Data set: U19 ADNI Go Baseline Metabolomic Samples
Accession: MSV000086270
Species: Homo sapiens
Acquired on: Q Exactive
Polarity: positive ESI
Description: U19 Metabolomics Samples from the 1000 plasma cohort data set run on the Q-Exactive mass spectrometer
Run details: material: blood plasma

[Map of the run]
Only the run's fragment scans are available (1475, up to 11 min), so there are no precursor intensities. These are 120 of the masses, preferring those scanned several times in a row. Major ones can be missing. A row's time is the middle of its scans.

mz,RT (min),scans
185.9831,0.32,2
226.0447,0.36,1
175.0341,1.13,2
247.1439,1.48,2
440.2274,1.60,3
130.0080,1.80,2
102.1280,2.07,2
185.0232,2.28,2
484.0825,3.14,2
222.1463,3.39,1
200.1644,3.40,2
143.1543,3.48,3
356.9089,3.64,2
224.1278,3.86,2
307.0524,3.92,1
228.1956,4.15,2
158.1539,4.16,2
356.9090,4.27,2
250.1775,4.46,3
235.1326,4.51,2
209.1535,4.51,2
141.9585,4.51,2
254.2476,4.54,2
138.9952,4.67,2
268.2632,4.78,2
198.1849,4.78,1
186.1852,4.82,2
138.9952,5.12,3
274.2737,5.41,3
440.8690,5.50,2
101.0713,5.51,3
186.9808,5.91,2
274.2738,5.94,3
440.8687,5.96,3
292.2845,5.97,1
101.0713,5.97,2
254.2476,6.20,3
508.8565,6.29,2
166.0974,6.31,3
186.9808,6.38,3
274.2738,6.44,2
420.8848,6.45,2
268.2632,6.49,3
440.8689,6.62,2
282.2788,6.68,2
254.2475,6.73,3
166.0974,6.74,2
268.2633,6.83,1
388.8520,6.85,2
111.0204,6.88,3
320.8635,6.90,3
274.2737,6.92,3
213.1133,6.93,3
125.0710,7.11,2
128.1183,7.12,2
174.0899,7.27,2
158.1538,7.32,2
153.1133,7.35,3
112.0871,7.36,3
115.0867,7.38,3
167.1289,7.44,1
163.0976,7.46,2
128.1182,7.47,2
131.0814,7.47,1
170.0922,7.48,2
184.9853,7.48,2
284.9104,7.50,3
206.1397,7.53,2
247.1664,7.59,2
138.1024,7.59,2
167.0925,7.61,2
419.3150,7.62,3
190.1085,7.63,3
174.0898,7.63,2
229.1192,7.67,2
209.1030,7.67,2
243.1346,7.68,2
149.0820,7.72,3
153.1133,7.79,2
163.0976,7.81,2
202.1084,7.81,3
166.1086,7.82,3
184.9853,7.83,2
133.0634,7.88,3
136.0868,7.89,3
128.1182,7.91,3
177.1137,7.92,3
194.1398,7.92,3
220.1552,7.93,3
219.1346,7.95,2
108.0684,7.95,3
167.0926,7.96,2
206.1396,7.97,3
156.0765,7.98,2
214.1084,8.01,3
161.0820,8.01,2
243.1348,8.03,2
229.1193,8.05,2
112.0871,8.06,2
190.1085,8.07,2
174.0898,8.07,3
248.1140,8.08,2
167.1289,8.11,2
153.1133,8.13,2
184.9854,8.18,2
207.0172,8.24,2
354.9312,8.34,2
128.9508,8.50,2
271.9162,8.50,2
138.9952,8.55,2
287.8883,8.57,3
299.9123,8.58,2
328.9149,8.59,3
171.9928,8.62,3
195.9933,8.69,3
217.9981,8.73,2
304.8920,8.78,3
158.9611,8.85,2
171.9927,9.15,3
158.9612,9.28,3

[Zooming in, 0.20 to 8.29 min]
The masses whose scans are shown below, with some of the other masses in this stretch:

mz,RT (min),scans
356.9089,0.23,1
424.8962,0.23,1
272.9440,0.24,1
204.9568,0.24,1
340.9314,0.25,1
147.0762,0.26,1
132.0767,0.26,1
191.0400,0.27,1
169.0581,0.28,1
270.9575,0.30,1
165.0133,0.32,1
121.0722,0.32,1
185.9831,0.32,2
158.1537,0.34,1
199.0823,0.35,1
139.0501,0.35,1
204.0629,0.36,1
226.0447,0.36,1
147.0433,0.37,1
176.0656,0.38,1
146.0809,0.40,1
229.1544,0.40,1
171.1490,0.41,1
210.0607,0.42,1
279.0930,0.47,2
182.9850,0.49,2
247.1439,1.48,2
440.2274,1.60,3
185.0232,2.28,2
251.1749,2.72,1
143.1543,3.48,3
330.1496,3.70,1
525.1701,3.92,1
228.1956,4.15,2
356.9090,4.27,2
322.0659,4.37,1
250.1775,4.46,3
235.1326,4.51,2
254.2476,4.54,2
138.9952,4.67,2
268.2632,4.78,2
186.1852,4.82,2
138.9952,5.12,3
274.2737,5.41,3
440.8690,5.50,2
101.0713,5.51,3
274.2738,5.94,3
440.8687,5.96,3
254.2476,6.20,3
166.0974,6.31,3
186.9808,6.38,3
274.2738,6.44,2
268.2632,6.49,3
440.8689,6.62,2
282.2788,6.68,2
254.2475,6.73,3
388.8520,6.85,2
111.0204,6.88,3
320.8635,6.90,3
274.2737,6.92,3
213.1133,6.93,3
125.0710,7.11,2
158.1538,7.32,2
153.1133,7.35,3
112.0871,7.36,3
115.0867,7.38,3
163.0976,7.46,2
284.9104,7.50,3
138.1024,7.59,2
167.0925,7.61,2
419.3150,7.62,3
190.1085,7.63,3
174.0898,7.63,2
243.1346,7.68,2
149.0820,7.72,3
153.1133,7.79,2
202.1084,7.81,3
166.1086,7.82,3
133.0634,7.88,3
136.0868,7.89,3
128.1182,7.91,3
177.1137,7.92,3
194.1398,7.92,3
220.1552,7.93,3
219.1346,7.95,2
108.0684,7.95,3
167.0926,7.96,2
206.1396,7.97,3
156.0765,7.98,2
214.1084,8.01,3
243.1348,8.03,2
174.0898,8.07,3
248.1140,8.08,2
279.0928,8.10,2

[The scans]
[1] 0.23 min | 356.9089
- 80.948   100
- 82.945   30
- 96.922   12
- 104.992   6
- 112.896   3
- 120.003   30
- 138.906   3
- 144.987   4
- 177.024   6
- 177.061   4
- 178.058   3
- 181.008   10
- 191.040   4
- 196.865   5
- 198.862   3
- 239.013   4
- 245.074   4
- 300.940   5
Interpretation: Likely inorganic or metal-containing ion. This scan alone may not settle the call.

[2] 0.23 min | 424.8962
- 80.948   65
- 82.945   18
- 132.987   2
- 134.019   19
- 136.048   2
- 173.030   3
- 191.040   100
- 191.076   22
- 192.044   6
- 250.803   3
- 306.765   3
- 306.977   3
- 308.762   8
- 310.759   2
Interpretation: Likely inorganic or metal-containing ion. This scan alone may not settle the call.

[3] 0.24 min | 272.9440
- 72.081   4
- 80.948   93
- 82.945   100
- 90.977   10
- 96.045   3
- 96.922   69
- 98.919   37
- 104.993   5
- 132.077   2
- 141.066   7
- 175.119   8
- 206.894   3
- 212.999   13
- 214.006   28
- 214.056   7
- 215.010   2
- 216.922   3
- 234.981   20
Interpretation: Likely inorganic or metal-containing ion. This scan alone may not settle the call.

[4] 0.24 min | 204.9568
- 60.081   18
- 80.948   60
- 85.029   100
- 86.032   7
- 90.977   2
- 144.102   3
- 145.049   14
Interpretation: Likely inorganic or metal-containing ion. This scan alone may not settle the call.

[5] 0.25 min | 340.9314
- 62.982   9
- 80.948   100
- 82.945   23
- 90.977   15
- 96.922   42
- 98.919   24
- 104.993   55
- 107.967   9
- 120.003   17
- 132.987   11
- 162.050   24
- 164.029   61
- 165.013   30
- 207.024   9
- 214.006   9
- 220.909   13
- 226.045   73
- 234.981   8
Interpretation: Likely inorganic or metal-containing ion. This scan alone may not settle the call.

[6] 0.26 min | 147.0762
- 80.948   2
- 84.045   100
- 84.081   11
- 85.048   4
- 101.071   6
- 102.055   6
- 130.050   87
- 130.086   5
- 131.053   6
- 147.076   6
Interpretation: [M+H]+, C5H10N2O3, NC(=O)CCC(N)C(=O)O, Glutamine [level 2].
Annotated peaks:
84.045: C4H6NO+ (CH5NO2 lost)
101.071: C4H9N2O+ (CH2O2 lost)
102.055: C4H8NO2+ (CH3NO lost)
130.050: C5H8NO3+ (NH3 lost)
147.076: precursor

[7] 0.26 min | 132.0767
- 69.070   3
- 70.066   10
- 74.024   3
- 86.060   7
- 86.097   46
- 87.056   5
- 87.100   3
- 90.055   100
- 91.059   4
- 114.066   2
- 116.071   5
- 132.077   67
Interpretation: Likely Creatine, CN(CC(=O)O)C(=N)N (C4H9N3O2, [M+H]+).
Annotated peaks:
87.056: C3H7N2O+ (CH3NO lost)
90.055: C3H8NO2+ (CH2N2 lost)
132.077: precursor
Structure candidates for C4H9N3O2 [M+H]+, most likely first:
Creatine, CN(CC(=O)O)C(=N)N: 0.89
other: 0.11

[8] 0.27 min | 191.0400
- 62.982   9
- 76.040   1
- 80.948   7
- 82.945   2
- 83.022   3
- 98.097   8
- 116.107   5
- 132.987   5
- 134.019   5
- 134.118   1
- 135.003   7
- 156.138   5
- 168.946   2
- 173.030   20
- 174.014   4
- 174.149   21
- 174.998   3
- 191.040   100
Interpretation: Elutes with scan 6, and together they fit one molecule, C5H10N2O3, as [M+H]+ there and [M+2Na-H]+ here. From this scan alone: Neutral losses: NH3 to 174.014, H2O to 173.030. No confident formula. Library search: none.

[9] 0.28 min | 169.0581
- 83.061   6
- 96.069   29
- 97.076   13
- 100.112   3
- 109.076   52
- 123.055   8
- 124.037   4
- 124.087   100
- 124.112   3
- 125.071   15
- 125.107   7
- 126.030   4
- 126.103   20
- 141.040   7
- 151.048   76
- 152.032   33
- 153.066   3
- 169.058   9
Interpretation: Comes out with scan 6, and the two masses fit one molecule, C5H10N2O3, as [M+H]+ there and [M+Na]+ here. The ion is then C5H10N2NaO3+.

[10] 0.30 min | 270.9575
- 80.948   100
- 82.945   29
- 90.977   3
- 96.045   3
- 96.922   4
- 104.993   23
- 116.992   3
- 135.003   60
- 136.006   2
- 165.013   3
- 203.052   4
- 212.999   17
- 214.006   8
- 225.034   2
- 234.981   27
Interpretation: Likely inorganic or metal-containing ion. This scan alone may not settle the call.

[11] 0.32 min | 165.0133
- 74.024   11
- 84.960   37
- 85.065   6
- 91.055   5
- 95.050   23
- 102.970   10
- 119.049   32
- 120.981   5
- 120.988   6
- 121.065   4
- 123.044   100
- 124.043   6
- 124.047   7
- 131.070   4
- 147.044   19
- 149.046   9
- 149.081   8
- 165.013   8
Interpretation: No confident formula. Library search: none.

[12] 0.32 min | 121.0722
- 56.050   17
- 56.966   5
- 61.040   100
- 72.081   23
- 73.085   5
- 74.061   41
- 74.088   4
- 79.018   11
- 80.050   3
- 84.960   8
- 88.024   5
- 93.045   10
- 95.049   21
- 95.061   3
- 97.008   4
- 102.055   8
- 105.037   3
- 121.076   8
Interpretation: The ion at 61.040 would be the monomer if this is a proton-bound dimer. No confident formula. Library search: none.

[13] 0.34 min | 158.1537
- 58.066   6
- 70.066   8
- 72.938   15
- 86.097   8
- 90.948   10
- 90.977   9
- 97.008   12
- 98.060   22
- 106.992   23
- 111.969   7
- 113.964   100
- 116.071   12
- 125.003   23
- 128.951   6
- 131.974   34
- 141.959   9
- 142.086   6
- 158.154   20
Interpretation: Composition C9H20NO+; not identified further. This scan alone may not settle the call. Much of the strong signal is not assigned to this ion.

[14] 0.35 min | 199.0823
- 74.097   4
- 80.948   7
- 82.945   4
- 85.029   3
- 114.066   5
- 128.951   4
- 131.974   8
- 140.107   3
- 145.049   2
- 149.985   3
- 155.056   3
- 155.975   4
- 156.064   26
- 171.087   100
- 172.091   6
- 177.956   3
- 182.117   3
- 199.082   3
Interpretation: Ion C7H11N4O3+, likely [M+H]+ of C7H10N4O3; structure open.
Annotated peaks:
114.066: C4H8N3O+ (C3H3NO2 lost)
156.064: C5H8N4O2+•
171.087: C6H11N4O2+ (CO lost)
199.082: precursor
Structure candidates for C7H10N4O3 [M+H]+, most likely first:
6-Amino-5-(N-methylformylamino)-1-methyluracil, CN(C=O)c1c(N)n(C)c(=O)[nH]c1=O: 0.11
other: 0.89

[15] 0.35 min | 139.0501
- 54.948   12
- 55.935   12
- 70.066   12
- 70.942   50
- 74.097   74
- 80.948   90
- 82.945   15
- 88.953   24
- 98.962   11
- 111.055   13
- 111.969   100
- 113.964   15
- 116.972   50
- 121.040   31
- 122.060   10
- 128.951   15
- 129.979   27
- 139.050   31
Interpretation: Ion C6H7N2O2+, likely [M+H]+ of C6H6N2O2; structure open. Much of the strong signal is not assigned to this ion.

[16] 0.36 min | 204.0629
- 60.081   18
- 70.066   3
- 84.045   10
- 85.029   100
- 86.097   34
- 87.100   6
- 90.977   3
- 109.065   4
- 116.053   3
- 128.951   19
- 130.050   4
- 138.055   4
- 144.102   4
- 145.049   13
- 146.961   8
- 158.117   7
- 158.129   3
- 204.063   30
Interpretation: Composition C9H11NNaO3+; not identified further. This ion alone may not settle the call.
Annotated peaks:
84.045: C4H6NO+
85.029: C4H5O2+
130.050: C5H8NO3+ (C4H3Na lost)
138.055: C7H8NO2+ (C2H3NaO lost)
145.049: C7H8NNaO+•
204.063: precursor

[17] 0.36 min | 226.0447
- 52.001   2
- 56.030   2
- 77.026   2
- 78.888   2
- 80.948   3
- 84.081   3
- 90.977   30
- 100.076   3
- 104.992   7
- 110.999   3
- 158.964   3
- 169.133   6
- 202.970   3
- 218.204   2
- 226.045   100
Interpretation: Likely inorganic or metal-containing ion. This scan alone may not settle the call.

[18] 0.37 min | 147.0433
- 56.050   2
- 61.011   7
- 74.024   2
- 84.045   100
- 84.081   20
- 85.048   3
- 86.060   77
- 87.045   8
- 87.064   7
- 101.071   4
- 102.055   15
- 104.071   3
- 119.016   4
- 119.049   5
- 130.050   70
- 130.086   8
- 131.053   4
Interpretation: By mass alone: 86.060 C4H8NO+, 84.081 C5H10N+, 84.045 C4H6NO+. No confident formula. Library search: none.

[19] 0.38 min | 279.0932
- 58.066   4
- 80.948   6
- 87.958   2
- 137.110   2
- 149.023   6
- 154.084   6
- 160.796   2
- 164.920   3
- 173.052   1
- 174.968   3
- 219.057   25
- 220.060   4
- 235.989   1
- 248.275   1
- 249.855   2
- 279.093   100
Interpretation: Composition C18H16OP+; not identified further. This scan alone may not settle the call.

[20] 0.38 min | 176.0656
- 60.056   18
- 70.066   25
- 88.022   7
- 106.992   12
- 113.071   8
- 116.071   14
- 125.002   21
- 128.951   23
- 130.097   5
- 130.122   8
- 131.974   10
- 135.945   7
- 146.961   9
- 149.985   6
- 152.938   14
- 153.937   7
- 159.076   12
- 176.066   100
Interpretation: By mass alone: 113.071 C5H9N2O+. No confident formula. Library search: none.

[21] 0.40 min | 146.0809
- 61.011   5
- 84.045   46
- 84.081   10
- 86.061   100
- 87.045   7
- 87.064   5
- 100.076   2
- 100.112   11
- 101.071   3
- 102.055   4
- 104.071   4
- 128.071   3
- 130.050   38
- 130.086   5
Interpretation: Likely 4-acetamidobutanoate, CC(=O)NCCCC(=O)O (C6H11NO3, [M+H]+). Class: Carboxylic acids and derivatives.
Annotated peaks:
84.045: C4H6NO+ (C2H6O2 lost)
84.081: C5H10N+ (CH2O3 lost)
86.061: C4H8NO+ from *CCNC(C)=O
87.045: C4H7O2+ from *CCCC(=O)O
102.055: C4H8NO2+ (C2H4O lost)
104.071: C4H10NO2+ (C2H2O lost)
130.050: C5H8NO3+ (CH4 lost)
Structure candidates for C6H11NO3 [M+H]+, most likely first:
4-acetamidobutanoate, CC(=O)NCCCC(=O)O: 0.83
other: 0.17

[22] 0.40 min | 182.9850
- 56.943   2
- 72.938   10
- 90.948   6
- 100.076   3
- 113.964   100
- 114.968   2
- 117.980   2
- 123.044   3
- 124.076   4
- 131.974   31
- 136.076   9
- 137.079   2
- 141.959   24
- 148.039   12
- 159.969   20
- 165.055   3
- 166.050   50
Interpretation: Likely inorganic or metal-containing ion.

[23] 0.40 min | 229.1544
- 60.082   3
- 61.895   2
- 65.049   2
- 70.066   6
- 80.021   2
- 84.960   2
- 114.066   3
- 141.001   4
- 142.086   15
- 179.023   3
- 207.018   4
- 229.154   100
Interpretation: Ion C11H21N2O3+, likely [M+H]+ of C11H20N2O3; structure open. This scan alone may not settle the call.
Annotated peaks:
60.082: C3H10N+
70.066: C4H8N+
142.086: C7H12NO2+ (C4H9NO lost)
229.154: precursor

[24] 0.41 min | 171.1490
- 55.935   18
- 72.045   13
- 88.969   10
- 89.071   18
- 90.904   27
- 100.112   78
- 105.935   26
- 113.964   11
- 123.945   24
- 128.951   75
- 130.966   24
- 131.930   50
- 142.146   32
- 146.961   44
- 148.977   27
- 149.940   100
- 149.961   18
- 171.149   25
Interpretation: Best ion formula, uncertain: C9H19N2O+. This scan alone may not settle the call. Much of the strong signal is not assigned to this ion.

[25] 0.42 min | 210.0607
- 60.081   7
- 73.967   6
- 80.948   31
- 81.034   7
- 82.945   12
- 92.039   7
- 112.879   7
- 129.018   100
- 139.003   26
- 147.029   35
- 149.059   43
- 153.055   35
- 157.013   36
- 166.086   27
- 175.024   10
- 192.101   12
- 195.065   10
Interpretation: Likely Citric acid, O=C(O)CC(O)(CC(=O)O)C(=O)O (C6H8O7, [M+NH4]+). Class: Carboxylic acids and derivatives.
Annotated peaks:
81.034: C5H5O+
129.018: C5H5O4+
147.029: C5H7O5+ (CH5NO2 lost)
157.013: C6H5O5+ (2 H2O + NH3 lost)
175.024: C6H7O6+ (H2O + NH3 lost)
Structure candidates for C6H8O7 [M+NH4]+, most likely first:
Citric acid, O=C(O)CC(O)(CC(=O)O)C(=O)O: 0.72
2-(dioxiran-3-ylmethyl)-2-hydroxybutanedioic acid, O=C(O)CC(O)(CC1OO1)C(=O)O: 0.09
other: 0.19

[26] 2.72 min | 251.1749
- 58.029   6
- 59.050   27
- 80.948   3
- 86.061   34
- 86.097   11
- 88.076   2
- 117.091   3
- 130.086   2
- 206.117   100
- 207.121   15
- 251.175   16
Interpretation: rivastigmine, CCN(C)C(=O)Oc1cccc(C(C)N(C)C)c1; C14H22N2O2, [M+H]+. No standard was run. Class: Benzene and substituted derivatives.
Annotated peaks:
58.029: C2H4NO+
59.050: C3H7O+
86.061: C4H8NO+ from *C(=O)N(C)CC
86.097: C5H12N+
206.117: C12H16NO2+ (C2H7N lost)
251.175: precursor
Structure candidates for C14H22N2O2 [M+H]+, most likely first:
rivastigmine, CCN(C)C(=O)Oc1cccc(C(C)N(C)C)c1: 0.96
other: 0.04

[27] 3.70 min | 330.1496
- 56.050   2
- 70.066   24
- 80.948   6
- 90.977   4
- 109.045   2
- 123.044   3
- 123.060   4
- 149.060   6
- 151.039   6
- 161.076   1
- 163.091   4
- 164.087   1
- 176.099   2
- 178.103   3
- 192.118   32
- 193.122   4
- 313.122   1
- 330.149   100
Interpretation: Paroxetine, Fc1ccc(C2CCNCC2COc2ccc3c(c2)OCO3)cc1; C19H20FNO3, [M+H]+. No standard was run. Class: Piperidines.
Annotated peaks:
56.050: C3H6N+
70.066: C4H8N+
109.045: C7H6F+ fluorobenzyl
123.044: C7H7O2+ from *c1ccc2c(c1)OCO2
123.060: C8H8F+
149.060: C9H9O2+
151.039: C8H7O3+ from *COc1ccc2c(c1)OCO2
161.076: C11H10F+
163.091: C11H12F+
164.087: C10H11FN+
178.103: C11H13FN+ from *C1CNCCC1c1ccc(F)cc1
192.118: C12H15FN+ from *CC1CNCCC1c1ccc(F)cc1
330.149: precursor
Structure candidates for C19H20FNO3 [M+H]+, most likely first:
Paroxetine, Fc1ccc(C2CCNCC2COc2ccc3c(c2)OCO3)cc1: 0.97
other: 0.03

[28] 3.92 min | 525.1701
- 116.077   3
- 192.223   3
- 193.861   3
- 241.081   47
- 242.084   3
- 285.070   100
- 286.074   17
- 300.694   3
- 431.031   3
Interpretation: Formula only (level 4): C23H27F2N4O6P, [M+H]+.
Annotated peaks:
241.081: C9H16F2O3P+

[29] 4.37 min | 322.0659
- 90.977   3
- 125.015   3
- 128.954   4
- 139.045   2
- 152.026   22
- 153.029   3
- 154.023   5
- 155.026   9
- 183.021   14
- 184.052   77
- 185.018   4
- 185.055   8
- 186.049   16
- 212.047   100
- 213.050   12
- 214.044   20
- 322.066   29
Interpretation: Clopidogrel, C16H16ClNO2S, [M+H]+, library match (level 2). SMILES COC(=O)C(c1ccccc1Cl)N1CCc2sccc2C1.
Annotated peaks:
125.015: C7H6Cl+ chlorobenzyl
152.026: C8H7ClN+
155.026: C8H8ClO+
183.021: C9H8ClO2+ from *C(C(=O)OC)c1ccccc1Cl
184.052: C9H11ClNO+
186.049: C12H10S+•
212.047: C10H11ClNO2+
214.044: C13H10OS+•
322.066: precursor

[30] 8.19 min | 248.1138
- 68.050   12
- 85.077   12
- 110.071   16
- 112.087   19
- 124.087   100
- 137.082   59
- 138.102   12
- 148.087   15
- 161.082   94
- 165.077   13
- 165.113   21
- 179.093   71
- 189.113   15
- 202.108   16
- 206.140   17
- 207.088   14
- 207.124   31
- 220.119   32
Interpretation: Best ion formula, uncertain: C11H14N5O2+.
Annotated peaks:
68.050: C4H6N+
85.077: C4H9N2+
110.071: C5H8N3+
112.087: C5H10N3+
124.087: C6H10N3+
137.082: C6H9N4+
138.102: C7H12N3+
148.087: C8H10N3+
161.082: C8H9N4+ (C3H5NO2 lost)
165.077: C7H9N4O+ (C4H5NO lost)
165.113: C8H13N4+ (C3HNO2 lost)
179.093: C8H11N4O+ (C3H3NO lost)
189.113: C10H13N4+ (CHNO2 lost)
202.108: C10H12N5+ (CH2O2 lost)
207.088: C9H11N4O2+ (C2H3N lost)
220.119: C10H14N5O+ (CO lost)

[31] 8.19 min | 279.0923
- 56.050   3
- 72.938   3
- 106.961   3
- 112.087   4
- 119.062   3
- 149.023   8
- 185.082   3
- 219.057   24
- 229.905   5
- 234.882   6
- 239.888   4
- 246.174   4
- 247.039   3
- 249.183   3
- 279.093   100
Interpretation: Best ion formula, uncertain: C18H16OP+. This scan alone may not settle the call.

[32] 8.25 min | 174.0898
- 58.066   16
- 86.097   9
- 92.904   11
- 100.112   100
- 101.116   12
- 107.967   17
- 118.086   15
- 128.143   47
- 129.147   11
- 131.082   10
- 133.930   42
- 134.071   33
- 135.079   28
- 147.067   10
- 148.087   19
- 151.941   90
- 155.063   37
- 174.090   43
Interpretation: By mass alone: 134.071 C7H8N3+, 86.097 C5H12N+. No confident formula. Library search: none.

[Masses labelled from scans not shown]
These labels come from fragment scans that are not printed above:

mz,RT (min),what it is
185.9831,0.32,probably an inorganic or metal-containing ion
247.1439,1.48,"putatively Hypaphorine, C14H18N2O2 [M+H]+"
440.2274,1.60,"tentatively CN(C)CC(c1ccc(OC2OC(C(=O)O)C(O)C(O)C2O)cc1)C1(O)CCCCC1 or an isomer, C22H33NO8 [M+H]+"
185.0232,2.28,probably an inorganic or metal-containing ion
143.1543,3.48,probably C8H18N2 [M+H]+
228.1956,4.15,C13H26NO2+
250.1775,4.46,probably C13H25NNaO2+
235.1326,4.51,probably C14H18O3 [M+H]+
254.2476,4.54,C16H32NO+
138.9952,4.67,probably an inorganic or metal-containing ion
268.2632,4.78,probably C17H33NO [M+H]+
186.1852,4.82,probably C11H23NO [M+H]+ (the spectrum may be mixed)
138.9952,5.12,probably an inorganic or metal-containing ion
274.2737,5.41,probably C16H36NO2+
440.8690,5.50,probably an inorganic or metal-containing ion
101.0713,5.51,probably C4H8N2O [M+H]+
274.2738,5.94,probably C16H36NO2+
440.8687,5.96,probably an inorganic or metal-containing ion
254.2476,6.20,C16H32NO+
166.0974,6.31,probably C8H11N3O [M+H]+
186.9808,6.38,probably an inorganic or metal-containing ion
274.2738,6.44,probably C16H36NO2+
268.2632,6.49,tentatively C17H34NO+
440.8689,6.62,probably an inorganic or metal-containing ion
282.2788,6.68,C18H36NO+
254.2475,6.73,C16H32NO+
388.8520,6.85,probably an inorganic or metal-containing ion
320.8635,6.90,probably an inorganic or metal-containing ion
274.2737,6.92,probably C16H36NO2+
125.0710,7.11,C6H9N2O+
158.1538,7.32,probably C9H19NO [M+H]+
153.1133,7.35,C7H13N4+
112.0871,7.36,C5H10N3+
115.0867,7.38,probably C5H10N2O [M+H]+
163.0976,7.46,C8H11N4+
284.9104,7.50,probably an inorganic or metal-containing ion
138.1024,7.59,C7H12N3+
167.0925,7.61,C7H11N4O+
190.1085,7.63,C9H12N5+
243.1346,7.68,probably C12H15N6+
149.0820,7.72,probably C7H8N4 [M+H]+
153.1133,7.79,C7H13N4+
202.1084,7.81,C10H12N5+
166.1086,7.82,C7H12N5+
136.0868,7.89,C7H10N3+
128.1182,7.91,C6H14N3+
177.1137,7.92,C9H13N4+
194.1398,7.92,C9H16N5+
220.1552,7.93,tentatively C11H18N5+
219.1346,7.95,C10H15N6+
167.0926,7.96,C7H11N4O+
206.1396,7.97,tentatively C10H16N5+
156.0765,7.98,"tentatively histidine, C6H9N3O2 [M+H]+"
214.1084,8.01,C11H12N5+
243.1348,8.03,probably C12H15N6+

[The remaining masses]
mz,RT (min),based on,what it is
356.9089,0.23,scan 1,probably an inorganic or metal-containing ion
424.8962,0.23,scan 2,probably an inorganic or metal-containing ion
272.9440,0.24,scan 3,probably an inorganic or metal-containing ion
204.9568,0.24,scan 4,probably an inorganic or metal-containing ion
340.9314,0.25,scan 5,probably an inorganic or metal-containing ion
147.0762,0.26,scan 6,"putatively Glutamine, C5H10N2O3 [M+H]+"
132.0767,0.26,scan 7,"likely Creatine, C4H9N3O2 [M+H]+"
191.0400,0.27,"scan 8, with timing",probably [M+2Na-H]+ of the molecule that gives 147.0762 (putatively Glutamine)
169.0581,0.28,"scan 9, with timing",probably [M+Na]+ of the molecule that gives 147.0762 (putatively Glutamine)
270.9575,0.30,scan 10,probably an inorganic or metal-containing ion
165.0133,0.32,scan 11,no label
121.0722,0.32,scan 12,no label
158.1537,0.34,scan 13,probably C9H20NO+ (the spectrum may be mixed)
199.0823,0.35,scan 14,probably C7H10N4O3 [M+H]+
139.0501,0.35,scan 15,probably C6H6N2O2 [M+H]+ (the spectrum may be mixed)
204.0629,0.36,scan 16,probably C9H11NNaO3+
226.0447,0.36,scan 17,probably an inorganic or metal-containing ion
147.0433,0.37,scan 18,no label
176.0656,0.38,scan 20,no label
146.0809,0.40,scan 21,"likely 4-acetamidobutanoate, C6H11NO3 [M+H]+"
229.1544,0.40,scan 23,probably C11H20N2O3 [M+H]+
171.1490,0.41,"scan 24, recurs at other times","tentatively C9H19N2O+ (the spectrum may be mixed) (perhaps background, or a peak's tail)"
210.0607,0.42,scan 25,"likely Citric acid, C6H8O7 [M+NH4]+"
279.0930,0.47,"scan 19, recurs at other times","probably C18H16OP+ (perhaps background, or a peak's tail)"
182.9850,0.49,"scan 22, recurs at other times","probably an inorganic or metal-containing ion (perhaps background, or a peak's tail)"
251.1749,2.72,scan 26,"rivastigmine, C14H22N2O2 [M+H]+"
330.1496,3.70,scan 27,"Paroxetine, C19H20FNO3 [M+H]+"
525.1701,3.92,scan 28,probably C23H27F2N4O6P [M+H]+
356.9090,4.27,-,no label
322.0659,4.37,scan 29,"putatively Clopidogrel, C16H16ClNO2S [M+H]+"
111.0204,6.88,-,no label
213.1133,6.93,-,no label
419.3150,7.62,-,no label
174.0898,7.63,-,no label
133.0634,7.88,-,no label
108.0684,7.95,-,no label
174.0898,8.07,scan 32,no label
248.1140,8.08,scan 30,tentatively C11H14N5O2+
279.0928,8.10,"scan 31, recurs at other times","tentatively C18H16OP+ (perhaps background, or a peak's tail)"

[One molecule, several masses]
- At 0.26 min, 3 masses probably come from one molecule, putatively Glutamine (C5H10N2O3): 147.0762 [M+H]+, 169.0581 [M+Na]+ and 191.0400 [M+2Na-H]+.